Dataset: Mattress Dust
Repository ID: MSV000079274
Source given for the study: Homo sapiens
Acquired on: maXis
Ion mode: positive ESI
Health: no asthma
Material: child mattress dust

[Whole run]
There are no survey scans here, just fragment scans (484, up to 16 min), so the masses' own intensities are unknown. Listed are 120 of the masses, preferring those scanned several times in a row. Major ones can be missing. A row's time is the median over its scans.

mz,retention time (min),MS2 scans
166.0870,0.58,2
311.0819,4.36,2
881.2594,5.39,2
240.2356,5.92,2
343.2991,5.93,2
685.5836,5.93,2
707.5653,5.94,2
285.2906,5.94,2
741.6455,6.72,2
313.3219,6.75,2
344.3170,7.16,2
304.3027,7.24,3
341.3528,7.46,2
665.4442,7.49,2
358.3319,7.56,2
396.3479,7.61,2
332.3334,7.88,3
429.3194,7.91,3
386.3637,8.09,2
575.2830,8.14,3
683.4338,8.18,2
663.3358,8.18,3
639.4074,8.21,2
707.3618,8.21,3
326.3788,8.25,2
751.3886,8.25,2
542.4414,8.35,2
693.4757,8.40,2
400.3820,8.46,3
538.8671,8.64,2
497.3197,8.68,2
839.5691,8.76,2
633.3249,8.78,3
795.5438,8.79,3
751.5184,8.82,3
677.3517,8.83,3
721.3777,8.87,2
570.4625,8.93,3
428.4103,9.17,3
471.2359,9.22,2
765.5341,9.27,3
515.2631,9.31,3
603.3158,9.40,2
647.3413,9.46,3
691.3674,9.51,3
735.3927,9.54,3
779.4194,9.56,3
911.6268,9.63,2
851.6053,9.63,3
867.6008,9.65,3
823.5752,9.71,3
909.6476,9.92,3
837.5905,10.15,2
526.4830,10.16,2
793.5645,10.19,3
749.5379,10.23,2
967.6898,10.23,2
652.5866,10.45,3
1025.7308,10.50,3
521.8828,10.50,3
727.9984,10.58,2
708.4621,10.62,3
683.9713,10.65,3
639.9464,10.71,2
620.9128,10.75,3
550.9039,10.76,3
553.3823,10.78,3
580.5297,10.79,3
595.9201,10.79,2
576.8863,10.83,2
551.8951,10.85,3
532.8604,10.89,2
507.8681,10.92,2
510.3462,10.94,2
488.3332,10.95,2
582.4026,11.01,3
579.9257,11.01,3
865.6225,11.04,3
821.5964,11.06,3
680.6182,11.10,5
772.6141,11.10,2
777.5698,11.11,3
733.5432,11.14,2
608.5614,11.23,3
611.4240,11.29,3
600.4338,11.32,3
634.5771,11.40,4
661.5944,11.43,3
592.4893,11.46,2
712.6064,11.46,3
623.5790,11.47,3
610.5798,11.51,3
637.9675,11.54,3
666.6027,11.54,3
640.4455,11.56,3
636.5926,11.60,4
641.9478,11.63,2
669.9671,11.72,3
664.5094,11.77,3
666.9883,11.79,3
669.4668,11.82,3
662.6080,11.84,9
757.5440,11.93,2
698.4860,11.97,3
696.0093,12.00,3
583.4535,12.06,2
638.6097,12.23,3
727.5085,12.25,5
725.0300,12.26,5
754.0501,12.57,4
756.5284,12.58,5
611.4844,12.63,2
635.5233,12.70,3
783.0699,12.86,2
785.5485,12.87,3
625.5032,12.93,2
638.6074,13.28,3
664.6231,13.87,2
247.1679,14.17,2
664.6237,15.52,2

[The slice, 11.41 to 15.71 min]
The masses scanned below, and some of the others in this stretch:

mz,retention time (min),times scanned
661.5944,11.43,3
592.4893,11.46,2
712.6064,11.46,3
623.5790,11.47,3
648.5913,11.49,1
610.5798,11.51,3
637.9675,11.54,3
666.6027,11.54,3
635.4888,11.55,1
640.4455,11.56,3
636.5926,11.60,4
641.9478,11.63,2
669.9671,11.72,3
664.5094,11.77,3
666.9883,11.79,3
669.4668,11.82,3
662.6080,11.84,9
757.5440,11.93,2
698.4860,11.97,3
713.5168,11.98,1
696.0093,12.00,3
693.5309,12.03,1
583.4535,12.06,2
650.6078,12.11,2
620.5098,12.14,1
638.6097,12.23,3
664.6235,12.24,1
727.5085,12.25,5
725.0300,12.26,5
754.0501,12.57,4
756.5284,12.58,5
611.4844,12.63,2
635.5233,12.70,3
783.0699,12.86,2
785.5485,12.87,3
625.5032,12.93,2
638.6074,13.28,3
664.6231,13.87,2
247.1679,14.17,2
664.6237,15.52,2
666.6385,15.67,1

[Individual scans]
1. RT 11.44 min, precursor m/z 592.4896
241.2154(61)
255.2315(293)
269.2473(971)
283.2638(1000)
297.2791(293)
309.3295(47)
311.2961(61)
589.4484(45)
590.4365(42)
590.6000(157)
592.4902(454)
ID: Ranked ion formulas (unconfirmed): C36H66NO5+, score 0.18. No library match.

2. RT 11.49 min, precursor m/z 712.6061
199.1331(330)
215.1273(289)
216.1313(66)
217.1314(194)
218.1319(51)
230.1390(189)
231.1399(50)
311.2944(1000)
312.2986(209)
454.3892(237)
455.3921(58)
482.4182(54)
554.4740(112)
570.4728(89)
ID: Ranked ion formulas (unconfirmed): C42H82NO7+, score 0.69. If right, neutral C42H81NO7, [M+H]+. Assuming C42H82NO7+: fragment formulas: 570.4728 C33H64NO6+, 554.4740 C33H64NO5+, 482.4182 C29H56NO4+, 454.3892 C27H52NO4+, 311.2944 C20H39O2+, 230.1390 C11H20NO4+, 215.1273 C11H19O4+, 199.1331 C11H19O3+. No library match.

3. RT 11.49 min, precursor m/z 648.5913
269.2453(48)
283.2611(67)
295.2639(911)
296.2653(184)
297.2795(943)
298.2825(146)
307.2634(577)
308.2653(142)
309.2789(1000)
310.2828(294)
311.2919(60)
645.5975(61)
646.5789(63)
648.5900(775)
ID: Ion formula probably C41H78NO4+. This ion alone may not settle the call.
Fragment ions: 269.2453 = C17H33O2+; 283.2611 = C18H35O2+; 295.2639 = C19H35O2+; 297.2795 = C19H37O2+; 307.2634 = C20H35O2+; 309.2789 = C20H37O2+; 311.2919 = C20H39O2+; 648.5900 = C41H78NO4+ (precursor)

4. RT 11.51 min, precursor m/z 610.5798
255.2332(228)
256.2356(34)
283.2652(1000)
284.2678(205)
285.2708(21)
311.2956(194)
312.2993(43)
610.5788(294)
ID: Ion formula probably C38H76NO4+.
Candidates for C38H76NO4 [M]+, with the chance of each: bis(2-hexadecanoyloxyethyl)-dimethylazanium, CCCCCCCCCCCCCCCC(=O)OCC[N+](C)(C)CCOC(=O)CCCCCCCCCCCCCCC 0.36; not listed 0.64
Fragment ions: 255.2332 = C16H31O2+; 283.2652 = C18H35O2+; 311.2956 = C20H39O2+; 610.5788 = C38H76NO4+ (precursor)

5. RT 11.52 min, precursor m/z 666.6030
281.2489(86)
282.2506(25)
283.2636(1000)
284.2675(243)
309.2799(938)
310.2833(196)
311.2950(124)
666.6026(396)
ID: C41H80NO5+; most likely C41H80NO5 as [M]+. No structure assigned.
Candidates for C41H80NO5 [M]+, with the chance of each: CCCCCCCCC=CCCCCCCCC(=O)OCC[N+](C)(CCO)CCOC(=O)CCCCCCCCCCCCCCC (in silico) 0.20; not listed 0.80
Fragment ions: 281.2489 = C18H33O2+; 283.2636 = C18H35O2+; 309.2799 = C20H37O2+; 311.2950 = C20H39O2+; 666.6026 = C41H80NO5+ (precursor)

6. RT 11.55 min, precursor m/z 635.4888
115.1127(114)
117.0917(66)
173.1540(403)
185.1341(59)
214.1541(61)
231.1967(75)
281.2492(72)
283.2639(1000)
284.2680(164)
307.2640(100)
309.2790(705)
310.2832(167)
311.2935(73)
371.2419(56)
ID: Ranked ion formulas (unconfirmed): C38H67O7+, score 0.66. If right, neutral C38H66O7, [M+H]+. Assuming C38H67O7+: assigned product ions: 371.2419 C20H35O6+, 311.2935 C20H39O2+, 309.2790 C20H37O2+, 307.2640 C20H35O2+, 283.2639 C18H35O2+, 281.2492 C18H33O2+, 231.1967 C13H27O3+, 185.1341 C14H17+, 173.1540 C10H21O2+, 117.0917 C6H13O2+, 115.1127 C7H15O+. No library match.

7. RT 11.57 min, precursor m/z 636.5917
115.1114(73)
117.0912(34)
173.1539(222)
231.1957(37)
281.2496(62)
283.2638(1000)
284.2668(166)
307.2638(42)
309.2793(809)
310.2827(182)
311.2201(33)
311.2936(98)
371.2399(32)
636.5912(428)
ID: C40H78NO4+; most likely C40H78NO4 as [M]+. No structure assigned.
Candidates for C40H78NO4 [M]+, with the chance of each: CCCCCCCCC=CCCCCCCCC(=O)OCC[N+](C)(C)CCOC(=O)CCCCCCCCCCCCCCC (in silico) 0.21; not listed 0.79
Fragment ions: 115.1114 = C7H15O+; 173.1539 = C10H21O2+; 281.2496 = C18H33O2+; 283.2638 = C18H35O2+; 307.2638 = C20H35O2+; 309.2793 = C20H37O2+; 311.2936 = C20H39O2+; 636.5912 = C40H78NO4+ (precursor)

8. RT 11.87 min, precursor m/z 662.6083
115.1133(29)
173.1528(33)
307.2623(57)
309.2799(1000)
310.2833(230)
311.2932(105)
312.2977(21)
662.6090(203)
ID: Tentatively dimethyl-bis[2-[(Z)-octadec-9-enoyl]oxyethyl]azanium, CCCCCCCCC=CCCCCCCCC(=O)OCC[N+](C)(C)CCOC(=O)CCCCCCCC=CCCCCCCCC or a related isomer (C42H80NO4, [M]+).
Fragment ions: 307.2623 = C20H35O2+; 309.2799 = C20H37O2+; 311.2932 = C20H39O2+; 662.6090 = C42H80NO4+ (precursor)

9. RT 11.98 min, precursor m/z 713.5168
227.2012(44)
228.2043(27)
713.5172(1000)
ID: Likely CCCCCCCCCCCC(=O)OCCOCCOCCOCCOCCOCCOCCOC(=O)CCCCCCCCCCC or a close isomer (C38H74O10, [M+Na]+).
Fragment ions: 227.2012 = C14H27O2+; 713.5172 = C38H74NaO10+ (precursor)

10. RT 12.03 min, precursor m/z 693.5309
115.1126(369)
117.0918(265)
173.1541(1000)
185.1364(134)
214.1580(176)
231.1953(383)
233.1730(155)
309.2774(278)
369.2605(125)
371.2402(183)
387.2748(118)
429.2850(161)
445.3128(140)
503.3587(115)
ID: Ranked ion formulas (unconfirmed): C41H73O8+, score 0.36. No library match.

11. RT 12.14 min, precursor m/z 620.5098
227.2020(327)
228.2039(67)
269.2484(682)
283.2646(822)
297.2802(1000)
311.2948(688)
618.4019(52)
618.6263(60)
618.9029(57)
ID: Ion formula probably C34H70NO8+.
Candidates for C34H66O8 [M+NH4]+, with the chance of each: CCCCCCCCCCCC(=O)OCCOCCOCCOCCOCCOC(=O)CCCCCCCCCCC 0.13; CCCCCCCCCCCCCCCC(=O)OCCOCCOCCOCCOCCOC(=O)C(CC)CCCC 0.03; not listed 0.84
Fragment ions: 227.2020 = C14H27O2+; 269.2484 = C17H33O2+; 283.2646 = C18H35O2+; 297.2802 = C19H37O2+; 311.2948 = C20H39O2+

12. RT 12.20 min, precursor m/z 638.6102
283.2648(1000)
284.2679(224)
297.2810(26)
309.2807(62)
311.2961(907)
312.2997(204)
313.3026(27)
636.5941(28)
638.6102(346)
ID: Ion formula probably C40H80NO4+.
Fragment ions: 283.2648 = C18H35O2+; 309.2807 = C20H37O2+; 311.2961 = C20H39O2+; 638.6102 = C40H80NO4+ (precursor)

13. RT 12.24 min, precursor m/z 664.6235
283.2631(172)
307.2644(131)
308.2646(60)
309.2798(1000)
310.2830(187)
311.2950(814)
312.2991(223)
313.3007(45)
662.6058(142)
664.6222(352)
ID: Ion formula probably C42H82NO4+. A better scan would help confirm this.
Candidates for C42H82NO4 [M]+, with the chance of each: CCCCCCCCC=CCCCCCCCC(=O)OCC[N+](C)(C)CCOC(=O)CCCCCCCCCCCCCCCCC (in silico) 0.10; not listed 0.90
Fragment ions: 283.2631 = C18H35O2+; 307.2644 = C20H35O2+; 309.2798 = C20H37O2+; 311.2950 = C20H39O2+; 664.6222 = C42H82NO4+ (precursor)

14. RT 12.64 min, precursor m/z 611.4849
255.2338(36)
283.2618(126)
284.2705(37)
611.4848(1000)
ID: Ion formula probably C34H68NaO7+.
Candidates for C34H68O7 [M+Na]+, with the chance of each: CCCCCCCCCCCCCCCC(=O)OCCOCCOCCOCCOCCOCCCCCCCC 0.18; CCCCCCCCCCCCCCCCCC(=O)OCCOCCOCCOCCOCCOCCCCCC 0.12; not listed 0.70
Fragment ions: 255.2338 = C16H31O2+; 283.2618 = C18H35O2+; 611.4848 = C34H68NaO7+ (precursor)

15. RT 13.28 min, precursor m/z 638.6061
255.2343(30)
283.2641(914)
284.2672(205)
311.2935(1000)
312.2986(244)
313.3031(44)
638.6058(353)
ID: Ion formula probably C40H80NO4+.
Fragment ions: 283.2641 = C18H35O2+; 311.2935 = C20H39O2+; 638.6058 = C40H80NO4+ (precursor)

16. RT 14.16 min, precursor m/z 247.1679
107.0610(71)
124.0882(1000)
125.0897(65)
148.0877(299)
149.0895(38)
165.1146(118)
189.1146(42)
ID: Ion formula probably C12H19N6+.
Fragment ions: 107.0610 = C6H7N2+ (loss of C6H12N4); 124.0882 = C6H10N3+ (loss of C6H9N3); 148.0877 = C8H10N3+ (loss of C4H9N3); 165.1146 = C8H13N4+ (loss of C4H6N2); 189.1146 = C10H13N4+ (loss of C2H6N2)

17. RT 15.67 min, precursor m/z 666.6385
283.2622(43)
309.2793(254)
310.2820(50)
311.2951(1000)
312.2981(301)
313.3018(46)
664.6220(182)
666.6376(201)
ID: Ion formula probably C42H84NO4+.
Fragment ions: 283.2622 = C18H35O2+; 309.2793 = C20H37O2+; 311.2951 = C20H39O2+; 666.6376 = C42H84NO4+ (precursor)

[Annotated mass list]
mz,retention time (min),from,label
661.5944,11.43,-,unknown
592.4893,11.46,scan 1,unknown
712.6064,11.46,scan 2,unknown
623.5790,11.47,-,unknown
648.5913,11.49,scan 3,tentatively C41H78NO4+
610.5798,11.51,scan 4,tentatively C38H76NO4+
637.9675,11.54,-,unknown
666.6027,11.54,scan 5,probably C41H80NO5 [M]+
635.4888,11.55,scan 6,unknown
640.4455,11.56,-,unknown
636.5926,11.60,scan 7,probably C40H78NO4 [M]+
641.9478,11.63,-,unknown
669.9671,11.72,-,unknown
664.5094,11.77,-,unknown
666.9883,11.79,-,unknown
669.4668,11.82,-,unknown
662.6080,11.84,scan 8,"tentatively dimethyl-bis[2-[(Z)-octadec-9-enoyl]oxyethyl]azanium or an isomer, C42H80NO4 [M]+, usually a lab contaminant"
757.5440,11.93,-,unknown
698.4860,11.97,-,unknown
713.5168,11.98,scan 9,"likely CCCCCCCCCCCC(=O)OCCOCCOCCOCCOCCOCCOCCOC(=O)CCCCCCCCCCC or an isomer, C38H74O10 [M+Na]+, usually a lab contaminant"
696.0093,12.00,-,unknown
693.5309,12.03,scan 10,unknown
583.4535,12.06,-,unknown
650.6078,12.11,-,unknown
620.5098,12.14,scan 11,tentatively C34H70NO8+
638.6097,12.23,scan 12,tentatively C40H80NO4+
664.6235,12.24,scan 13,tentatively C42H82NO4+
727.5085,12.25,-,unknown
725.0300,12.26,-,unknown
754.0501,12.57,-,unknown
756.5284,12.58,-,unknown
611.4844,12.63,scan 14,tentatively C34H68NaO7+
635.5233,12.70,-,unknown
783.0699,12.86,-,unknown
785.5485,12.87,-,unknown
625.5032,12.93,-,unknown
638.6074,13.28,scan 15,tentatively C40H80NO4+
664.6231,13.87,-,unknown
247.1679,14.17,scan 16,tentatively C12H19N6+
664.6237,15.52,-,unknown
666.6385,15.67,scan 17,tentatively C42H84NO4+